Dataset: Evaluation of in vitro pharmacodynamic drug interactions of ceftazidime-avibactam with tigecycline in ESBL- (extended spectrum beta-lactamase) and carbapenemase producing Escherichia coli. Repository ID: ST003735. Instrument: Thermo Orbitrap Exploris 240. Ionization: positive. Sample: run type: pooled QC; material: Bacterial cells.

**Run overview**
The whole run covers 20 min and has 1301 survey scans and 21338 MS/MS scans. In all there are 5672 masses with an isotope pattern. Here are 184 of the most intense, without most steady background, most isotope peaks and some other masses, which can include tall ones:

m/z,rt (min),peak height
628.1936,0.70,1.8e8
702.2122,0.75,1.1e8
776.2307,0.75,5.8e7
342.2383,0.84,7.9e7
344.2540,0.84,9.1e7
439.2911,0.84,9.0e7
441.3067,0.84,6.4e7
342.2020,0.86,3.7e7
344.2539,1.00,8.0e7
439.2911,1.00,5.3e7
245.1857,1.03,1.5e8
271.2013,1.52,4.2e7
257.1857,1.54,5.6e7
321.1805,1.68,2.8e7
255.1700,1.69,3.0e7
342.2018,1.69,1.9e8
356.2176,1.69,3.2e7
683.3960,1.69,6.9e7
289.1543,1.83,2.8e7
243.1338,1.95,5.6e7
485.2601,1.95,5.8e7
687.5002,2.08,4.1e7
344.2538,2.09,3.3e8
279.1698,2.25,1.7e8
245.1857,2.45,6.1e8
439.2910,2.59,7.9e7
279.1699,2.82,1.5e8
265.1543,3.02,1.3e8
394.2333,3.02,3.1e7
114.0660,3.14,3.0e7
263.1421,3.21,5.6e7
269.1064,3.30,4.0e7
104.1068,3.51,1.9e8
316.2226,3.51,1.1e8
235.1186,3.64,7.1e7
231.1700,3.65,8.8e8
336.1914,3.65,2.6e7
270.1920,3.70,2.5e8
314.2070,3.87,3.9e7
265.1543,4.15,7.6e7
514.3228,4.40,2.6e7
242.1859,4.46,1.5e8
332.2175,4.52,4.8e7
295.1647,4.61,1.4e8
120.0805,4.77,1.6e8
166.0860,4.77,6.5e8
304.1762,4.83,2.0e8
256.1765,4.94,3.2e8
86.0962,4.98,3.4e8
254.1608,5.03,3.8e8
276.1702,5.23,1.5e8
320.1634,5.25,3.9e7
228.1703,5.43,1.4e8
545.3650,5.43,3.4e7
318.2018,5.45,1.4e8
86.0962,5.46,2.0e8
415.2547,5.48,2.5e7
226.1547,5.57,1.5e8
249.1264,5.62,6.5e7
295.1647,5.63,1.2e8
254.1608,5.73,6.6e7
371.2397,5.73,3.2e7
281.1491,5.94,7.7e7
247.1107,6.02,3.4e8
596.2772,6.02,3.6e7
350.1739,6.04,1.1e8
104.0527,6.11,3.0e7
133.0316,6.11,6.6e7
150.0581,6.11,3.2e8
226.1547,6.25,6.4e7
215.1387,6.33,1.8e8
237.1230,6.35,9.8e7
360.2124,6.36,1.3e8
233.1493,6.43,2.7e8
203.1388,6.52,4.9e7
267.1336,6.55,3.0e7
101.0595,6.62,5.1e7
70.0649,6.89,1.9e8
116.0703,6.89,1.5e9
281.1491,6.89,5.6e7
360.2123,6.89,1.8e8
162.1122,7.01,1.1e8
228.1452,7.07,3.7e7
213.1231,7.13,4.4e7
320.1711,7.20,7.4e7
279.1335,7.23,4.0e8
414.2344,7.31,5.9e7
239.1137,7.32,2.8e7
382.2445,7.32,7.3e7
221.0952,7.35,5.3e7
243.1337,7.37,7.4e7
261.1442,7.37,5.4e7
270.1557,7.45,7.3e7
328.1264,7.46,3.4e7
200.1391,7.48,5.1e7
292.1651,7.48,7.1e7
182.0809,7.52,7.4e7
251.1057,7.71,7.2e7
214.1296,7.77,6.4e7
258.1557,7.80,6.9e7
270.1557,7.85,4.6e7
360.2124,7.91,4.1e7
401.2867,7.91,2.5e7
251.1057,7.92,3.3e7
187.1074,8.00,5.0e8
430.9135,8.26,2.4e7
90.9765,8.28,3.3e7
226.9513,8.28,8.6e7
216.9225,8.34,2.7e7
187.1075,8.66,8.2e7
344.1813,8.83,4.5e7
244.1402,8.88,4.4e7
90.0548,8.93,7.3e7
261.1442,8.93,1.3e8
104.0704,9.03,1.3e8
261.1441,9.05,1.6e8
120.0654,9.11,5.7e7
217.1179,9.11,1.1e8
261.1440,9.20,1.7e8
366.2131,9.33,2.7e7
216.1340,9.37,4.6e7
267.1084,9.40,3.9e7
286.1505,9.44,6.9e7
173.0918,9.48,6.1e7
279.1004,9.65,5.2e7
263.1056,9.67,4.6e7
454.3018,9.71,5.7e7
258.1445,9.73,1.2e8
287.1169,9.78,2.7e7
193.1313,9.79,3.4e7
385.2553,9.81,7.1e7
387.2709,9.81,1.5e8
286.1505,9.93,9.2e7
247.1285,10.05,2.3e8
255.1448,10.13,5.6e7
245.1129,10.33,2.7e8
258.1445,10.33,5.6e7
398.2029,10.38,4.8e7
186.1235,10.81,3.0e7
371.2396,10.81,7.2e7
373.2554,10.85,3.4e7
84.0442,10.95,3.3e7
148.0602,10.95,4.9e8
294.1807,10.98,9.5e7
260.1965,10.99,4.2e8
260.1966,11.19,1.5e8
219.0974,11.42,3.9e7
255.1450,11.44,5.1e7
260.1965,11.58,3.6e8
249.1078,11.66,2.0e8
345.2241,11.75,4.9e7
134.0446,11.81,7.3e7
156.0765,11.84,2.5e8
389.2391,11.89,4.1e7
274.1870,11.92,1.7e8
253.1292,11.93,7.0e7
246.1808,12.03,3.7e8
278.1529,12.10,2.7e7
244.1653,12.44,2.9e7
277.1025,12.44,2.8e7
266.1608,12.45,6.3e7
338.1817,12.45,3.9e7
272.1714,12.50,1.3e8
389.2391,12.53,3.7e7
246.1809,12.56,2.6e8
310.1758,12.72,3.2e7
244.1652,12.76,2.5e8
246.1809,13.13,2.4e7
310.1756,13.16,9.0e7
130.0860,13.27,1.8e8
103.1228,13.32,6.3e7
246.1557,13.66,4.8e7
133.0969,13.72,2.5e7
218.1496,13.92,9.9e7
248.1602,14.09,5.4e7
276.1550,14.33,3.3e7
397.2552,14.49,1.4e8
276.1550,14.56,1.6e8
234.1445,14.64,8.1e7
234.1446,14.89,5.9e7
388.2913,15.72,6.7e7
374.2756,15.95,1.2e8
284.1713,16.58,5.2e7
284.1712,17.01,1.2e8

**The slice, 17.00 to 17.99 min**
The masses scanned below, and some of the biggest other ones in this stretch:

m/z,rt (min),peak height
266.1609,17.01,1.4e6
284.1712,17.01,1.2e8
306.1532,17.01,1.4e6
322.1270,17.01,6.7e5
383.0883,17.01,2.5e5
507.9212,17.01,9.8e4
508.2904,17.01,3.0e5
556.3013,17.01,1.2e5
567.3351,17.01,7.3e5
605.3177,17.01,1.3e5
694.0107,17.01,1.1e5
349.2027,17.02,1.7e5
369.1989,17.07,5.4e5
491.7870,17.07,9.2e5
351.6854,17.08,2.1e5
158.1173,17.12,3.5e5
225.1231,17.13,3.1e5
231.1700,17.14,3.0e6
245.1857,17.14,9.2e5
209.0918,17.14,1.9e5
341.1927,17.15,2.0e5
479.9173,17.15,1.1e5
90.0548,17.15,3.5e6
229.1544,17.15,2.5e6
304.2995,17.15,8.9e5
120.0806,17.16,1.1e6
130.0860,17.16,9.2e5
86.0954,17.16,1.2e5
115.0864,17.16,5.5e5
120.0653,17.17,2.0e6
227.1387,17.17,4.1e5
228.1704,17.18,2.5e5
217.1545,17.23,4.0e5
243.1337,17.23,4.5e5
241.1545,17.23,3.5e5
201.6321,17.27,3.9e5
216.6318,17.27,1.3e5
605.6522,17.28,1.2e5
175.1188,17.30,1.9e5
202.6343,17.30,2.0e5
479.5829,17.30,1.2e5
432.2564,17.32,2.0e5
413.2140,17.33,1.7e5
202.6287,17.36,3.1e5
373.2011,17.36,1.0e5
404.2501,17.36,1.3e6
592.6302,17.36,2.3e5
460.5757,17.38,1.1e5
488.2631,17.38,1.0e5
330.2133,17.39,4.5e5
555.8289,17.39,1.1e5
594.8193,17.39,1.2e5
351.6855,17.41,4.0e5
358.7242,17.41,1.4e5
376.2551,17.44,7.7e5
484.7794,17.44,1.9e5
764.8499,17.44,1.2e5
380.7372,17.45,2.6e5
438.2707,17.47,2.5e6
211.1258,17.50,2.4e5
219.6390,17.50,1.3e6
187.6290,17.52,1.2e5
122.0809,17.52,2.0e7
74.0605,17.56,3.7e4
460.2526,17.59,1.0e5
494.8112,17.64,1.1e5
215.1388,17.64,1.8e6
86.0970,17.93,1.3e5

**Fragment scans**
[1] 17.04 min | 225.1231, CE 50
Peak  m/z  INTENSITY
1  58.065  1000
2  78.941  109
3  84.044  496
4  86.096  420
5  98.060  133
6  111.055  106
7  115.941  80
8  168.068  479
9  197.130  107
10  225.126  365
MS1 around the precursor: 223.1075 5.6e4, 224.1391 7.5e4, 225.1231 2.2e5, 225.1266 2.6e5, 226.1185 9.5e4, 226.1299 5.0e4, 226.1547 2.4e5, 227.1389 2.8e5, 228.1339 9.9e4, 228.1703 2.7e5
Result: The ion is C11H17N2O3+.
Assigned peaks: 111.055 C5H7N2O+; 98.060 C5H8NO+; 86.096 C5H12N+; 84.044 C4H6NO+; 58.065 C3H8N+

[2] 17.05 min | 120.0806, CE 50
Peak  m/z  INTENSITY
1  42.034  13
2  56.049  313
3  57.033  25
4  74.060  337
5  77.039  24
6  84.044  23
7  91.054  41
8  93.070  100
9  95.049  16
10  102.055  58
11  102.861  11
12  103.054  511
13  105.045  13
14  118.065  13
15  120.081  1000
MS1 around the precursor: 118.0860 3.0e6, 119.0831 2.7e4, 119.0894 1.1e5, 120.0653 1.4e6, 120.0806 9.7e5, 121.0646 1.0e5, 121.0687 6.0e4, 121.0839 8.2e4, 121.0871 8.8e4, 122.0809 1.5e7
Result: The ion is C8H10N+. May be an in-source fragment.
Assigned peaks: 120.081 precursor; 103.054 C8H7+ (NH3 lost); 93.070 C7H9+ (HCN lost); 91.054 C7H7+ (CH3N lost); 77.039 C6H5+ (C2H5N lost); 56.049 C3H6N+ (C5H4 lost)

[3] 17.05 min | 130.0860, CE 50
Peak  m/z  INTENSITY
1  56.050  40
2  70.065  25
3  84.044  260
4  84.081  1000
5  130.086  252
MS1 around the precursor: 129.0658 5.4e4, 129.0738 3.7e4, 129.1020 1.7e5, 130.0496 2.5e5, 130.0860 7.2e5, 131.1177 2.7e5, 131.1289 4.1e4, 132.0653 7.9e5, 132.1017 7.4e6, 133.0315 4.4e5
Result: The ion is C6H12NO2+.
Assigned peaks: 130.086 precursor; 84.081 C5H10N+ (CH2O2 lost); 84.044 C4H6NO+ (C2H6O lost); 56.050 C3H6N+ (C3H6O2 lost)

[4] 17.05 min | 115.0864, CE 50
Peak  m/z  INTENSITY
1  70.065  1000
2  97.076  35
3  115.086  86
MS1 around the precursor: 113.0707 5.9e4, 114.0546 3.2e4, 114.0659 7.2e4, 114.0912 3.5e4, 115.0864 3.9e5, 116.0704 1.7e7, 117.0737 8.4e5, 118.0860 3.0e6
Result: The ion is C5H11N2O+.
Assigned peaks: 115.086 precursor; 70.065 C4H8N+ (CH3NO lost)
Chance of each structure: 3-aminopiperidin-2-one, NC1CCCNC1=O as [M+H]+ 27%; Ornithine, NCCCC(N)C(=O)O as [M+H-H2O]+ 27%; prolinamide, NC(=O)C1CCCN1 as [M+H]+ 7%; none of these 39%

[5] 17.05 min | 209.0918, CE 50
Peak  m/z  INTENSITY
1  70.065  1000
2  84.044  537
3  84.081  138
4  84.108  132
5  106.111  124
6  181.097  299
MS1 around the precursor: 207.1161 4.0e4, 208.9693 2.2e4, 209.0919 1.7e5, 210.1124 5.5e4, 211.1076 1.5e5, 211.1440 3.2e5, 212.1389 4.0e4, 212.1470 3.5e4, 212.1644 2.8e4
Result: The ion is C10H13N2O3+. Class: Carboxylic acids and derivatives.
Assigned peaks: 181.097 C9H13N2O2+ (CO lost); 84.081 C5H10N+; 84.044 C4H6NO+; 70.065 C4H8N+
Chance of each structure: 1,7-diazatricyclo[7.3.0.03,7]dodecane-2,6,8-trione, O=C1C2CCC(=O)N2C(=O)C2CCCN12 as [M+H]+ 21%; Cyclo(Pro-Glu), O=C(O)CCC1NC(=O)C2CCCN2C1=O as [M+H-H2O]+ 10%; PyroGlu-Pro, O=C1CCC(C(=O)N2CCCC2C(=O)O)N1 as [M+H-H2O]+ 6%; none of these 63%

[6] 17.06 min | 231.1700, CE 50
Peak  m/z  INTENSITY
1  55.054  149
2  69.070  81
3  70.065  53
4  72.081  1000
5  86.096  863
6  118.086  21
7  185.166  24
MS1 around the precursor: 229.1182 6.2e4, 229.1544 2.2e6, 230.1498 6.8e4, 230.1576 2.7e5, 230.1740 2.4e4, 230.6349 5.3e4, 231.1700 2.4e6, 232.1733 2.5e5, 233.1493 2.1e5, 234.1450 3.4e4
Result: C11H22N2O3, seen as [M+H]+. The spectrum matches ValylIsoleucine, CCC(C)C(NC(=O)C(N)C(C)C)C(=O)O (MSI level 2). The isomer Leucylvaline (CC(C)CC(N)C(=O)NC(C(=O)O)C(C)C) fits about as well.
Assigned peaks: 86.096 C5H12N+; 72.081 C4H10N+; 70.065 C4H8N+; 55.054 C4H7+

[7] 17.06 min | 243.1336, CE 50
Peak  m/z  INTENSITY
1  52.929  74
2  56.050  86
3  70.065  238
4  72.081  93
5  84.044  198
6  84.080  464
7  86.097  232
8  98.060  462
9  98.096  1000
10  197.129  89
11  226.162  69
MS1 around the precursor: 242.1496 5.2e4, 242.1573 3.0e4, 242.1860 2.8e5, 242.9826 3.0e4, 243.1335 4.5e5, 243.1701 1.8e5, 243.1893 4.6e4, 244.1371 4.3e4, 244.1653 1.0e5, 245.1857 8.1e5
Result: The ion is C11H19N2O4+.
Assigned peaks: 197.129 C10H17N2O2+ (CH2O2 lost); 98.096 C6H12N+; 98.060 C5H8NO+; 86.097 C5H12N+; 84.080 C5H10N+; 84.044 C4H6NO+; 72.081 C4H10N+; 70.065 C4H8N+; 56.050 C3H6N+

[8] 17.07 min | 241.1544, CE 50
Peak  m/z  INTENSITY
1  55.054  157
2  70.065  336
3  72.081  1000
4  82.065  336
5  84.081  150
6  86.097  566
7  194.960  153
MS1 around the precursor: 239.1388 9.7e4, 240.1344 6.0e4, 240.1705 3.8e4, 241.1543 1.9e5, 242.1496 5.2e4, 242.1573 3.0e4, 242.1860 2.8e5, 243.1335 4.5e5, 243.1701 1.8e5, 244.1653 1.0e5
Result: The ion is C12H21N2O3+.
Assigned peaks: 86.097 C5H12N+; 84.081 C5H10N+; 82.065 C5H8N+; 72.081 C4H10N+; 70.065 C4H8N+; 55.054 C4H7+

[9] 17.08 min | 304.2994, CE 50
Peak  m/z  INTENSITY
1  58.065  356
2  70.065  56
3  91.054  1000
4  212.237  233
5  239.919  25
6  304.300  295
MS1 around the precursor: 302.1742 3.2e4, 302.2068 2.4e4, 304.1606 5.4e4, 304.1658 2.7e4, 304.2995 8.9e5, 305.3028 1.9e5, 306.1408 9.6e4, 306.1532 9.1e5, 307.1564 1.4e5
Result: The ion is C21H38N+.
Assigned peaks: 304.300 precursor; 212.237 C14H30N+ (C7H8 lost); 91.054 C7H7+; 70.065 C4H8N+; 58.065 C3H8N+

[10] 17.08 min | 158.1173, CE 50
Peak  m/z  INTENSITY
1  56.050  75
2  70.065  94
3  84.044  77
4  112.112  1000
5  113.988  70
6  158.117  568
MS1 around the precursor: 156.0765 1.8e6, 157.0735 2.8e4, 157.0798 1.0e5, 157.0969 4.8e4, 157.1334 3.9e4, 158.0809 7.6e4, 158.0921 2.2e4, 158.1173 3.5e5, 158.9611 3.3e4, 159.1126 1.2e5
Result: C8H16NO2+; most likely C8H15NO2 as [M+H]+. No structure assigned. Class: Carboxylic acids and derivatives.
Assigned peaks: 158.117 precursor; 112.112 C7H14N+ (CH2O2 lost); 84.044 C4H6NO+ (C4H10O lost); 70.065 C4H8N+ (C4H8O2 lost); 56.050 C3H6N+

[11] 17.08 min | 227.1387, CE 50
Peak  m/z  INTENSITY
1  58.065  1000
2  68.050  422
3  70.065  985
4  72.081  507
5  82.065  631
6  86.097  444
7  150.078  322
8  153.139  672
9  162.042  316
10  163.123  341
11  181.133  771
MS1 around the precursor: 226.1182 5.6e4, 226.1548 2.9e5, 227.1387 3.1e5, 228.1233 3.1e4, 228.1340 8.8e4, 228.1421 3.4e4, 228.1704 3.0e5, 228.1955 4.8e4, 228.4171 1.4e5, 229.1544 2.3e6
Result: C11H19N2O3+; most likely C11H18N2O3 as [M+H]+. No structure assigned.
Assigned peaks: 181.133 C10H17N2O+ (CH2O2 lost); 163.123 C10H15N2+ (CH2O2 + H2O lost); 153.139 C9H17N2+ (C2H2O3 lost); 150.078 C8H10N2O+•; 86.097 C5H12N+; 82.065 C5H8N+; 72.081 C4H10N+; 70.065 C4H8N+; 68.050 C4H6N+; 58.065 C3H8N+
Chance of each structure for C11H18N2O3 [M+H]+: cyclo(L-Leu-L-4-Hyp), CC(C)CC1NC(=O)C2CC(O)CN2C1=O 12%; CC(C)CC1NC(=O)C2C(O)CCN2C1=O 10%; CCC(C)C1NC(=O)C2C(O)CCN2C1=O 7%; CCC(C)C1NC(=O)C2CCC(O)N2C1=O 4%; Staphyloamide A, CCC(C)C1NC(=O)C2(O)CCCN2C1=O 4%; none of these 63%

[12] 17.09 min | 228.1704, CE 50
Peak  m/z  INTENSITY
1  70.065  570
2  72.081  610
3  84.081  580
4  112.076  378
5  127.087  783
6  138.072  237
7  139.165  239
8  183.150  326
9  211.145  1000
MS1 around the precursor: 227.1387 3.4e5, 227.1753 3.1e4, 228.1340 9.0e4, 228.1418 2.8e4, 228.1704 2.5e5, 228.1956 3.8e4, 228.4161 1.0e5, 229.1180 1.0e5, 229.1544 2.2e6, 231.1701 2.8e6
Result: The ion is C11H22N3O2+.
Assigned peaks: 211.145 C11H19N2O2+ (NH3 lost); 127.087 C6H11N2O+; 112.076 C6H10NO+; 84.081 C5H10N+; 72.081 C4H10N+; 70.065 C4H8N+

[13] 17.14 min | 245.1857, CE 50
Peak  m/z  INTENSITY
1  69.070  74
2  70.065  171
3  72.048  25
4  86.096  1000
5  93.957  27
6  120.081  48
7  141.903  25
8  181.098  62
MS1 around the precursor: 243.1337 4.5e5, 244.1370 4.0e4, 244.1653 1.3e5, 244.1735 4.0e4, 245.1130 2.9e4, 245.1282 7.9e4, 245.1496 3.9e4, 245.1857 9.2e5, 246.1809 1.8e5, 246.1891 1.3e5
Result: Tentatively H-Leu-Ile-OH, CCC(C)C(NC(=O)C(N)CC(C)C)C(=O)O or a related isomer (C12H24N2O3, [M+H]+).
Assigned peaks: 120.081 C8H10N+; 86.096 C5H12N+; 70.065 C4H8N+; 69.070 C5H9+

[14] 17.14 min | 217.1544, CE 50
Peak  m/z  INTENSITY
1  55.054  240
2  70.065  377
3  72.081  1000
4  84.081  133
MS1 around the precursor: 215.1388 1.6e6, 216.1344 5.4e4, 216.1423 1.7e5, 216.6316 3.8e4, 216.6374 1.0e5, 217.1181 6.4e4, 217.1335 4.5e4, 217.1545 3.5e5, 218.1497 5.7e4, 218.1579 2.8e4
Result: C10H21N2O3+; most likely C10H20N2O3 as [M+H]+. No structure assigned.
Assigned peaks: 84.081 C5H10N+; 72.081 C4H10N+; 70.065 C4H8N+; 55.054 C4H7+
Chance of each structure for C10H20N2O3 [M+H]+: Valylvaline, CC(C)C(N)C(=O)NC(C(=O)O)C(C)C 13%; none of these 87%

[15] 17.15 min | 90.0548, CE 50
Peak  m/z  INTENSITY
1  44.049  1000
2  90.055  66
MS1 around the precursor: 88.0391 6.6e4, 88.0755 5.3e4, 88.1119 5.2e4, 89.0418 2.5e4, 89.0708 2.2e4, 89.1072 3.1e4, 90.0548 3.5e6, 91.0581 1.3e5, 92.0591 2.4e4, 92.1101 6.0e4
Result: [M+H]+ of C3H7NO2; best candidate, uncertain: Alanine, CC(N)C(=O)O.
Assigned peaks: 90.055 precursor; 44.049 C2H6N+ (CH2O2 lost)
Chance of each structure for C3H7NO2 [M+H]+: Alanine, CC(N)C(=O)O 51%; Sarcosine, CNCC(=O)O 13%; none of these 36%

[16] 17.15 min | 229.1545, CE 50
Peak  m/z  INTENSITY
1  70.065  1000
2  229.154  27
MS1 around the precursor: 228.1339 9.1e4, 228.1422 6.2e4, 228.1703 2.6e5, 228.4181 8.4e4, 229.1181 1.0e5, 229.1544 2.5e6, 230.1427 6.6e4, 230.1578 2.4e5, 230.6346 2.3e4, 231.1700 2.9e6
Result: C11H21N2O3+; most likely C11H20N2O3 as [M+H]+. No structure assigned.
Assigned peaks: 229.154 precursor; 70.065 C4H8N+
Chance of each structure for C11H20N2O3 [M+H]+: Pro-ile, CCC(C)C(NC(=O)C1CCCN1)C(=O)O 15%; none of these 85%

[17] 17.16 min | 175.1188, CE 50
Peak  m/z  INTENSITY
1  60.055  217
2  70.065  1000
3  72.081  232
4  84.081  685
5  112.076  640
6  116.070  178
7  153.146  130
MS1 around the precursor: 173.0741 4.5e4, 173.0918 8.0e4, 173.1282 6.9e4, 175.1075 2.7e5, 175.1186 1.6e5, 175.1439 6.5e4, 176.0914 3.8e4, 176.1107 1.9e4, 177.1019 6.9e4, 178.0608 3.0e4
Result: Likely Arginine, NC(N)=NCCCC(N)C(=O)O (C6H14N4O2, [M+H]+). The spectrum may be mixed.
Assigned peaks: 116.070 C5H10NO2+ (*CCCC(N)C(=O)O); 84.081 C5H10N+ (CH5N3O2 lost); 72.081 C4H10N+; 70.065 C4H8N+
Chance of each structure for C6H14N4O2 [M+H]+: Arginine, NC(N)=NCCCC(N)C(=O)O 75%; none of these 25%

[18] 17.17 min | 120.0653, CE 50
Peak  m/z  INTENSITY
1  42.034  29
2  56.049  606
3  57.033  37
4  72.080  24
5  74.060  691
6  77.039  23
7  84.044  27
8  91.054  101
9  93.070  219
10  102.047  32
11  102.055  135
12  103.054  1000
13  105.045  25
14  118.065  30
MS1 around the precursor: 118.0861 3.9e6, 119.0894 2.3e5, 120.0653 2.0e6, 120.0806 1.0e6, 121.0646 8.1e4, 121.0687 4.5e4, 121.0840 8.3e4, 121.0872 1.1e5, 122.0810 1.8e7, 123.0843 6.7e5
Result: The ion is C4H10NO3+. Class: Carboxylic acids and derivatives.
Assigned peaks: 102.055 C4H8NO2+ (H2O lost); 74.060 C3H8NO+ (CH2O2 lost); 56.049 C3H6N+ (CH2O2 + H2O lost)

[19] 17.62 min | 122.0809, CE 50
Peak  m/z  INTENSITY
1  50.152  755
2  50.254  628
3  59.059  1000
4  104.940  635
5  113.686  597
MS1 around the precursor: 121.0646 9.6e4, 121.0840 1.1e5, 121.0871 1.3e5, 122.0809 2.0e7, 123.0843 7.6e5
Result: Tentative composition C4H12NO3+. This scan alone may not settle the call. Some main peaks are unassigned, so the spectrum may be mixed.

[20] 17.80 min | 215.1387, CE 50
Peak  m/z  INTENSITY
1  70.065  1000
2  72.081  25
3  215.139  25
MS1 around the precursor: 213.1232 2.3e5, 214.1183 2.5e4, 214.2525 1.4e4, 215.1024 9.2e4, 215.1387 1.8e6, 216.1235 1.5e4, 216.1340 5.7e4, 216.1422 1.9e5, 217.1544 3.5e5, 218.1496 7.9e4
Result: [M+H]+ of C10H18N2O3; probably H-Pro-Val-OH, CC(C)C(NC(=O)C1CCCN1)C(=O)O or a near isomer.
Assigned peaks: 215.139 precursor; 70.065 C4H8N+

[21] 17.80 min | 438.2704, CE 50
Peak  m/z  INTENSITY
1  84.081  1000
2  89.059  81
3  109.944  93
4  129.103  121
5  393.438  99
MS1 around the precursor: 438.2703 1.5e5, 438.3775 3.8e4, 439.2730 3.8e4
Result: Tentative composition C21H36N5O5+.
Assigned peaks: 129.103 C6H13N2O+; 84.081 C5H10N+
Chance of each structure for C21H35N5O5 [M+H]+: Lysyl-tyrosyl-lysine acetate, NCCCCC(N)C(=O)NC(Cc1ccc(O)cc1)C(=O)NC(CCCCN)C(=O)O 20%; Lys-Lys-Tyr, NCCCCC(N)C(=O)NC(CCCCN)C(=O)NC(Cc1ccc(O)cc1)C(=O)O 6%; none of these 74%

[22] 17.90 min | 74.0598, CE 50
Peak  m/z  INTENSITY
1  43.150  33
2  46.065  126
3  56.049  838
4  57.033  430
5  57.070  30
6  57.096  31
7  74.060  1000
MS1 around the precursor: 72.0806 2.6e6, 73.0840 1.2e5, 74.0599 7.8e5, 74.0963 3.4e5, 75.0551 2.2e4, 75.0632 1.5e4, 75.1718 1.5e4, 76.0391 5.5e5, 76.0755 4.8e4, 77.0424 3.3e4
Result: C3H8NO+; most likely C3H7NO as [M+H]+. No structure assigned.
Assigned peaks: 74.060 precursor; 57.033 C3H5O+ (NH3 lost); 56.049 C3H6N+ (H2O lost); 46.065 C2H8N+ (CO lost)
Chance of each structure for C3H7NO [M+H]+: Aminoacetone, CC(=O)CN 39%; Propanamide, CCC(N)=O 9%; 2-aminoprop-2-en-1-ol, C=C(N)CO 3%; none of these 49%

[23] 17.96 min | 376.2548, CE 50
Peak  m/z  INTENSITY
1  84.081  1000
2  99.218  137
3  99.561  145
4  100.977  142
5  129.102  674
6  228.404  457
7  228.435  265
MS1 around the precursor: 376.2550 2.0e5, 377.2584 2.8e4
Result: C16H34N5O5+; most likely C16H33N5O5 as [M+H]+. No structure assigned.
Assigned peaks: 129.102 C6H13N2O+; 84.081 C5H10N+
Chance of each structure for C16H33N5O5 [M+H]+: Lys-Lys-Thr, CC(O)C(NC(=O)C(CCCCN)NC(=O)C(N)CCCCN)C(=O)O 38%; lysylthreonyllysine, CC(O)C(NC(=O)C(N)CCCCN)C(=O)NC(CCCCN)C(=O)O 8%; threonyllysyllysine, CC(O)C(N)C(=O)NC(CCCCN)C(=O)NC(CCCCN)C(=O)O 7%; none of these 47%

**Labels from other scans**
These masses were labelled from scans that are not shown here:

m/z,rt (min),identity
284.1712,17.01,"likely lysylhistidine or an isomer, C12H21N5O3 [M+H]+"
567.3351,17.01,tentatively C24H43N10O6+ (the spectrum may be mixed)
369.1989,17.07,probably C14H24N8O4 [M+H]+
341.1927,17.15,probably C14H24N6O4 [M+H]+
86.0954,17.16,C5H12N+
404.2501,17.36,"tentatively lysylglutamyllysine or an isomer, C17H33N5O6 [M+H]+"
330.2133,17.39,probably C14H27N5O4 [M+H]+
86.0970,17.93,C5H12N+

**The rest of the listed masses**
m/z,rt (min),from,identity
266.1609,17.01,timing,probably [M+H-H2O]+ of the molecule that gives 284.1712 (likely lysylhistidine or an isomer)
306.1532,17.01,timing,probably [M+Na]+ of the molecule that gives 284.1712 (likely lysylhistidine or an isomer)
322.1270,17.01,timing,probably [M+K]+ of the molecule that gives 284.1712 (likely lysylhistidine or an isomer)
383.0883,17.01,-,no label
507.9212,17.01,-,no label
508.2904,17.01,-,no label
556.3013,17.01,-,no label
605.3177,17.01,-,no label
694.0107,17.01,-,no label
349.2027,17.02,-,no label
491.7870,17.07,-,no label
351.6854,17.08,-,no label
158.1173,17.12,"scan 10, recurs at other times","probably C8H15NO2 [M+H]+ (perhaps background, or a peak's tail)"
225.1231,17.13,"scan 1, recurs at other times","C11H17N2O3+ (perhaps background, or a peak's tail)"
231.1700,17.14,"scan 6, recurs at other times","putatively ValylIsoleucine or an isomer, C11H22N2O3 [M+H]+ (perhaps background, or a peak's tail)"
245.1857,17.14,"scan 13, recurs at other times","tentatively H-Leu-Ile-OH or an isomer, C12H24N2O3 [M+H]+ (perhaps background, or a peak's tail)"
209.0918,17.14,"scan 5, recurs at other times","C10H13N2O3+ (perhaps background, or a peak's tail)"
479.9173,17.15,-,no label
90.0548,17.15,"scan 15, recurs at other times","tentatively Alanine, C3H7NO2 [M+H]+ (perhaps background, or a peak's tail)"
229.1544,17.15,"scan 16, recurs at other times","probably C11H20N2O3 [M+H]+ (perhaps background, or a peak's tail)"
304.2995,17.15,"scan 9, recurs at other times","C21H38N+ (perhaps background, or a peak's tail)"
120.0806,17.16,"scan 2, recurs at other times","C8H10N+ (perhaps background, or a peak's tail)"
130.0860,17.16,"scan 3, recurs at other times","C6H12NO2+ (perhaps background, or a peak's tail)"
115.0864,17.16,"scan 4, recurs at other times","C5H11N2O+ (perhaps background, or a peak's tail)"
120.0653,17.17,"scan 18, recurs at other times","C4H10NO3+ (perhaps background, or a peak's tail)"
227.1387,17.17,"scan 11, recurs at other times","probably C11H18N2O3 [M+H]+ (perhaps background, or a peak's tail)"
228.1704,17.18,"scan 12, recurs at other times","C11H22N3O2+ (perhaps background, or a peak's tail)"
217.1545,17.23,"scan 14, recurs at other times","probably C10H20N2O3 [M+H]+ (perhaps background, or a peak's tail)"
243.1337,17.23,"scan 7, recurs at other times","C11H19N2O4+ (perhaps background, or a peak's tail)"
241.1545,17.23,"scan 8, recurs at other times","C12H21N2O3+ (perhaps background, or a peak's tail)"
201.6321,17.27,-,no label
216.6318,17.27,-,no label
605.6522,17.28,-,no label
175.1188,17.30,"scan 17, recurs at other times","likely Arginine, C6H14N4O2 [M+H]+ (the spectrum may be mixed) (perhaps background, or a peak's tail)"
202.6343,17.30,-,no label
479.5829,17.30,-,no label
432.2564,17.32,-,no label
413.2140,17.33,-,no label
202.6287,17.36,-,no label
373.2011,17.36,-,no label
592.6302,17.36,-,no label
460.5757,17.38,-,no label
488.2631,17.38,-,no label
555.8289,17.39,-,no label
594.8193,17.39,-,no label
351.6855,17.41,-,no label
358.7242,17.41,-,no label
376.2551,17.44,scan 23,probably C16H33N5O5 [M+H]+
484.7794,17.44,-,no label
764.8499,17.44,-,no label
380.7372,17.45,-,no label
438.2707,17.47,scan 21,tentatively C21H36N5O5+
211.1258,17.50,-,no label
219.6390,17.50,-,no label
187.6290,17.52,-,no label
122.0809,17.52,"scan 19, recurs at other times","tentatively C4H12NO3+ (the spectrum may be mixed) (perhaps background, or a peak's tail)"
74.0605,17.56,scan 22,probably C3H7NO [M+H]+
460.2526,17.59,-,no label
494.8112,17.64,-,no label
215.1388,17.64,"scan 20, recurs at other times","likely H-Pro-Val-OH or an isomer, C10H18N2O3 [M+H]+ (perhaps background, or a peak's tail)"

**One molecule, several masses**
- At 17.01 min, 4 masses probably come from one molecule, likely lysylhistidine or an isomer (C12H21N5O3): 284.1712 [M+H]+, 306.1532 [M+Na]+, 322.1270 [M+K]+ and 266.1609 [M+H-H2O]+.